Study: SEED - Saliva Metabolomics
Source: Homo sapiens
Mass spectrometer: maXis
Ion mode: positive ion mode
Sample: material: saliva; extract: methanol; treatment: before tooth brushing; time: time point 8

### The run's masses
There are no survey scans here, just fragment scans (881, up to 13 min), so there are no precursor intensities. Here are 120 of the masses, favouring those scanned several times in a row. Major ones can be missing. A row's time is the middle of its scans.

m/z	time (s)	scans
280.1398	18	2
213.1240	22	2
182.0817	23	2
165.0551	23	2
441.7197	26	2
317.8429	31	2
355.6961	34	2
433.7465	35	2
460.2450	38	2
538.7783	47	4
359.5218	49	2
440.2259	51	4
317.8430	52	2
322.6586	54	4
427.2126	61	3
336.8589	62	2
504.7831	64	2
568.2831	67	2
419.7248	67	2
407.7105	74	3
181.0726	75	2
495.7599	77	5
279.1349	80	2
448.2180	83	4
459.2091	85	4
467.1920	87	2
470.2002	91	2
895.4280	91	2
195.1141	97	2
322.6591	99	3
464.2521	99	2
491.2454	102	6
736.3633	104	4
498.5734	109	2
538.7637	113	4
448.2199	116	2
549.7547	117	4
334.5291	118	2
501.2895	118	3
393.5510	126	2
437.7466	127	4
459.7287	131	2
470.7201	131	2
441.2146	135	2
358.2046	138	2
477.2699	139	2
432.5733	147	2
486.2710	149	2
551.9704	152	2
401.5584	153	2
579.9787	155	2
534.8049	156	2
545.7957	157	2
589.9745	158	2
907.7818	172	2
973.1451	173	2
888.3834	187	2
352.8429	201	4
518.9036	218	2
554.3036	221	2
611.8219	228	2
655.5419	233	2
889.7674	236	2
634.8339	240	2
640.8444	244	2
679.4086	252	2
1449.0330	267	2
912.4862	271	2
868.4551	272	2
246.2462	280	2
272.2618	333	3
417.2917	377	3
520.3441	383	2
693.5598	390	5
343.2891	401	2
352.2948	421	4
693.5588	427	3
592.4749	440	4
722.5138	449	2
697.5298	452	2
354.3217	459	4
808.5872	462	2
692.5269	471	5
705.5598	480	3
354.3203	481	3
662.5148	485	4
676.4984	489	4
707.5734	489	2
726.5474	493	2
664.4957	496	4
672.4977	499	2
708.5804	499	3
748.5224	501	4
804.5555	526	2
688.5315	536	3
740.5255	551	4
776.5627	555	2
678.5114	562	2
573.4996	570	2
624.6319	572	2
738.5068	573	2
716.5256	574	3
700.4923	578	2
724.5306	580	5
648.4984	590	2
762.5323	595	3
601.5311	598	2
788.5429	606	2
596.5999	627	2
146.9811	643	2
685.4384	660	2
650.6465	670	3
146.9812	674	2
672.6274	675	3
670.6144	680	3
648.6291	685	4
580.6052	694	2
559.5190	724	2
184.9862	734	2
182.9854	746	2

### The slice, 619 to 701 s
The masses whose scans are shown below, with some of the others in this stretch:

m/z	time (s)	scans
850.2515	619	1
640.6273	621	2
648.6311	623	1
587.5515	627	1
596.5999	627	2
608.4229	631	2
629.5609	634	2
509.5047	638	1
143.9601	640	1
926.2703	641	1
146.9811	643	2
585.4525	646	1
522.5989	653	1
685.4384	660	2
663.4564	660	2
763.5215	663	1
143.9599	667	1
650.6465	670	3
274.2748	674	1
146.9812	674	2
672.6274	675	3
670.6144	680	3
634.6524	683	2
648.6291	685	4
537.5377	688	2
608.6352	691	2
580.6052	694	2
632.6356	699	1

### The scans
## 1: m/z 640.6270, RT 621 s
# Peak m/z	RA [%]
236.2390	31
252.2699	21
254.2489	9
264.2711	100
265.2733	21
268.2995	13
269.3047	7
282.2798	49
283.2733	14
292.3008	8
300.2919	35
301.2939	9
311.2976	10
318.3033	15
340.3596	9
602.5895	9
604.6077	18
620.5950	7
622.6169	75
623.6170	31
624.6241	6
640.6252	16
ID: A weak lead: Cer 40:0;O3, C40H81NO4, [M+H]+.
Assigned peaks: 236.2390 C16H30N+; 252.2699 C17H34N+; 254.2489 C16H32NO+; 264.2711 C18H34N+; 268.2995 C18H38N+; 282.2798 C18H36NO+; 292.3008 C20H38N+; 300.2919 C18H38NO2+; 311.2976 C20H39O2+; 318.3033 C18H40NO3+; 340.3596 C22H46NO+; 604.6077 C40H78NO2+ (loss of 2 H2O); 622.6169 C40H80NO3+ (loss of H2O); 640.6252 C40H82NO4+ (precursor)

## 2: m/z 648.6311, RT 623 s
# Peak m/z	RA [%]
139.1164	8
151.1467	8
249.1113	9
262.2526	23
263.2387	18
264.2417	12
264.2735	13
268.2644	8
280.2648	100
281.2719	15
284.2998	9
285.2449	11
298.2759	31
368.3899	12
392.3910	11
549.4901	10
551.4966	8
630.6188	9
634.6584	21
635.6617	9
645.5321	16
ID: C42H82NO3+; most likely C42H81NO3 as [M+H]+. No structure assigned.
Assigned peaks: 262.2526 C18H32N+; 263.2387 C18H31O+; 268.2644 C17H34NO+; 280.2648 C18H34NO+; 285.2449 C17H33O3+; 298.2759 C18H36NO2+; 368.3899 C24H50NO+; 392.3910 C26H50NO+; 630.6188 C42H80NO2+ (loss of H2O)

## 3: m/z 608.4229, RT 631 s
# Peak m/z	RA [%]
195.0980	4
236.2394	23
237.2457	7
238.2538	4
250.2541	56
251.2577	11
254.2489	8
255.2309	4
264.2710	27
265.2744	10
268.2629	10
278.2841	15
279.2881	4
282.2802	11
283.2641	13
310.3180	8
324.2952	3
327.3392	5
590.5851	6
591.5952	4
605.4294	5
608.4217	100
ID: C36H60NNaO3P+; most likely C36H60NO3P as [M+Na]+. No structure assigned. Another ion of the same compound would help confirm this.
Assigned peaks: 236.2394 C16H30N+; 238.2538 C16H32N+; 250.2541 C17H32N+; 264.2710 C18H34N+; 608.4217 C36H60NNaO3P+ (precursor)

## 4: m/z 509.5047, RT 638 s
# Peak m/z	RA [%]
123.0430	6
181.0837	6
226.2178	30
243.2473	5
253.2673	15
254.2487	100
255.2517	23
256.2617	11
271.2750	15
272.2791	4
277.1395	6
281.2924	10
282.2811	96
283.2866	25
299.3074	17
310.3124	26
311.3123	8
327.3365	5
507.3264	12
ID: [M+H]+ of C32H64N2O2; a weak lead is N-[2-(tetradecanoylamino)ethyl]hexadecanamide, CCCCCCCCCCCCCCCC(=O)NCCNC(=O)CCCCCCCCCCCCC or something close to it.
Assigned peaks: 226.2178 C14H28NO+; 254.2487 C16H32NO+; 271.2750 C16H35N2O+; 282.2811 C18H36NO+; 299.3074 C18H39N2O+; 310.3124 C20H40NO+; 327.3365 C20H43N2O+

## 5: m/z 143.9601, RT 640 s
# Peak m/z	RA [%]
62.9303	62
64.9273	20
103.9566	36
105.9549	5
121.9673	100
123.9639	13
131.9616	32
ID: Reads as inorganic or metal-containing ion.

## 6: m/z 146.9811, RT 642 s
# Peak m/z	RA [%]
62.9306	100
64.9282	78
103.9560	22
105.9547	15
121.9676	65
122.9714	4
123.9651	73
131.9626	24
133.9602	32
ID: Reads as inorganic or metal-containing ion.

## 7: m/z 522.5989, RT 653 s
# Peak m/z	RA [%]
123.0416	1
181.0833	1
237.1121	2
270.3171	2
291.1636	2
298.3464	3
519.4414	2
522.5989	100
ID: Ion formula C36H76N+; adduct and structure open.

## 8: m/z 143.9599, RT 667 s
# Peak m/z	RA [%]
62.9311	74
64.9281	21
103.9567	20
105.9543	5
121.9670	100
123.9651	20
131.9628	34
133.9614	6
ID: Reads as inorganic or metal-containing ion.

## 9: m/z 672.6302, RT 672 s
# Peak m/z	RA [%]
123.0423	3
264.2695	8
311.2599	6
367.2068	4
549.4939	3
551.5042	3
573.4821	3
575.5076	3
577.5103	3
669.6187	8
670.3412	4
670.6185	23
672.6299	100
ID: Ion formula C42H83NNaO3+; adduct and structure open. Another ion of the same compound would help confirm this.

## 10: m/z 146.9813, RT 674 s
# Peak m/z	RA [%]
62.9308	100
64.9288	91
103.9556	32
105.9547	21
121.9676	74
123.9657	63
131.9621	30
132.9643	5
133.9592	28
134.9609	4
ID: Reads as inorganic or metal-containing ion.

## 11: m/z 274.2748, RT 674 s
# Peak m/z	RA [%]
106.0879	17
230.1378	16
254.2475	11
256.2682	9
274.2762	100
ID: Ion formula C16H36NO2+; adduct and structure open. This scan alone may not settle the call.

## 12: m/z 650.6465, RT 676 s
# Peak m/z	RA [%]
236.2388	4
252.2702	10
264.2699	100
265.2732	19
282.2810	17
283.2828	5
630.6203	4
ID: Fragments are those of a ceramide. Mass fits Cer 18:1;O2/24:0, C42H83NO3, as [M+H]+.
Assigned peaks: 236.2388 C16H30N+; 252.2702 C17H34N+; 264.2699 C18H34N+; 282.2810 C18H36NO+

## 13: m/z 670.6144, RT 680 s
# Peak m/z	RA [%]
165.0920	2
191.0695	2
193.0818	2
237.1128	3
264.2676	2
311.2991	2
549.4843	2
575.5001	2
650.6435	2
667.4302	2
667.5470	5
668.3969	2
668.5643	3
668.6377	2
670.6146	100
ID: Ion formula C42H81NNaO3+; adduct and structure open. Another ion of the same compound would help confirm this.

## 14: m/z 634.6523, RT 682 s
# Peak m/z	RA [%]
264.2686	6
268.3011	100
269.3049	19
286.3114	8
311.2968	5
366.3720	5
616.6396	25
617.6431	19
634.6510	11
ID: C42H84NO2+; most likely C42H83NO2 as [M+H]+. No structure assigned.
Chance of each structure for C42H83NO2 [M+H]+: N-[(2S,3R)-3-hydroxyoctadecan-2-yl]tetracos-15-enamide, CCCCCCCCC=CCCCCCCCCCCCCCC(=O)NC(C)C(O)CCCCCCCCCCCCCCC, p=11%; CCCCCCCCC=CCCCCCCCCCCCCCC(=O)NCCCCCCCCCCCCCCCCCCO (in silico), p=6%; something else, p=83%
Assigned peaks: 264.2686 C18H34N+; 268.3011 C18H38N+; 286.3114 C18H40NO+; 311.2968 C20H39O2+; 366.3720 C24H48NO+; 616.6396 C42H82NO+ (loss of H2O); 634.6510 C42H84NO2+ (precursor)

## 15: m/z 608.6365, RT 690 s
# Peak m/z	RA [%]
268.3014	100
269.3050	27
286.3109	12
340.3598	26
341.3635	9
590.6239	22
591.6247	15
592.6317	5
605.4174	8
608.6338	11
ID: C40H82NO2+; most likely C40H81NO2 as [M+H]+. No structure assigned.
Chance of each structure for C40H81NO2 [M+H]+: N-[(2S,3R)-3-hydroxyoctadecan-2-yl]docosanamide, CCCCCCCCCCCCCCCCCCCCCC(=O)NC(C)C(O)CCCCCCCCCCCCCCC, p=22%; CCCCCCCCCCCCCCCCCCCCCC(=O)NC(CO)CCCCCCCCCCCCCCCC (in silico), p=3%; something else, p=75%
Assigned peaks: 268.3014 C18H38N+; 286.3109 C18H40NO+; 340.3598 C22H46NO+; 590.6239 C40H80NO+ (loss of H2O); 608.6338 C40H82NO2+ (precursor)

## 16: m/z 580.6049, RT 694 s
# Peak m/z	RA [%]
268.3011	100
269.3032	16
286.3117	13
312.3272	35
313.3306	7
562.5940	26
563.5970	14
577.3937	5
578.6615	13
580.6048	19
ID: C38H78NO2+; most likely C38H77NO2 as [M+H]+. No structure assigned.
Assigned peaks: 268.3011 C18H38N+; 286.3117 C18H40NO+; 312.3272 C20H42NO+; 562.5940 C38H76NO+ (loss of H2O); 580.6048 C38H78NO2+ (precursor)

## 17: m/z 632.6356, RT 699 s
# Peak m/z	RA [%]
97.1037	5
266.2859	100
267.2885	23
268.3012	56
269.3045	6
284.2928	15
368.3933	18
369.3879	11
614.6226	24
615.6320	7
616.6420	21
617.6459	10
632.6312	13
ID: Ion formula C42H82NO2+; adduct and structure open.
Assigned peaks: 266.2859 C18H36N+; 268.3012 C18H38N+; 614.6226 C42H80NO+ (loss of H2O); 632.6312 C42H82NO2+ (precursor)

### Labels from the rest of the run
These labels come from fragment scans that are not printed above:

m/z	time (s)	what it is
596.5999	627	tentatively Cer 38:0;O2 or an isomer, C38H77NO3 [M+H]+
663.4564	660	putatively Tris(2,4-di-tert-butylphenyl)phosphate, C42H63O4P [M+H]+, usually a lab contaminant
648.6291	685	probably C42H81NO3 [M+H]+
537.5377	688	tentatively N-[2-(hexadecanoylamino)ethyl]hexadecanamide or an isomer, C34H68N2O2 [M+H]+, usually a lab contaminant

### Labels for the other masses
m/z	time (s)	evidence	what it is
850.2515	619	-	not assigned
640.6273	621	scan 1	tentatively Cer 40:0;O3, C40H81NO4 [M+H]+
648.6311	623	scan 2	probably C42H81NO3 [M+H]+
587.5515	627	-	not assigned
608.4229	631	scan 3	probably C36H60NO3P [M+Na]+
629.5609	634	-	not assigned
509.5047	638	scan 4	tentatively N-[2-(tetradecanoylamino)ethyl]hexadecanamide or an isomer, C32H64N2O2 [M+H]+, usually a lab contaminant
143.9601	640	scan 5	probably an inorganic or metal-containing ion
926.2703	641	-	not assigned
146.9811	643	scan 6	probably an inorganic or metal-containing ion
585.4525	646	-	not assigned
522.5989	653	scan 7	probably C36H76N+
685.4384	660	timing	probably [M+Na]+ of the molecule that gives 663.4564 (putatively Tris(2,4-di-tert-butylphenyl)phosphate), usually a lab contaminant
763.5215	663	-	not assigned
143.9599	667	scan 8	probably an inorganic or metal-containing ion
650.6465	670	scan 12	Cer 18:1;O2/24:0, C42H83NO3 [M+H]+
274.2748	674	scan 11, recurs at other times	probably C16H36NO2+ (perhaps background, or a peak's tail)
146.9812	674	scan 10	probably an inorganic or metal-containing ion
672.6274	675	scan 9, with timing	probably [M+Na]+ of the molecule that gives 650.6465 (Cer 18:1;O2/24:0)
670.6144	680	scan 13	probably C42H81NNaO3+
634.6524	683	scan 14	probably C42H83NO2 [M+H]+
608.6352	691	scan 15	probably C40H81NO2 [M+H]+
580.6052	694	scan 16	probably C38H77NO2 [M+H]+
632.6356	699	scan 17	C42H82NO2+

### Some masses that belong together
- At 660 s, 2 masses probably come from one molecule, putatively Tris(2,4-di-tert-butylphenyl)phosphate (C42H63O4P), usually a lab contaminant: 663.4564 [M+H]+ and 685.4384 [M+Na]+.
- At 670 s, 2 masses probably come from one molecule, Cer 18:1;O2/24:0 (C42H83NO3): 650.6465 [M+H]+ and 672.6274 [M+Na]+.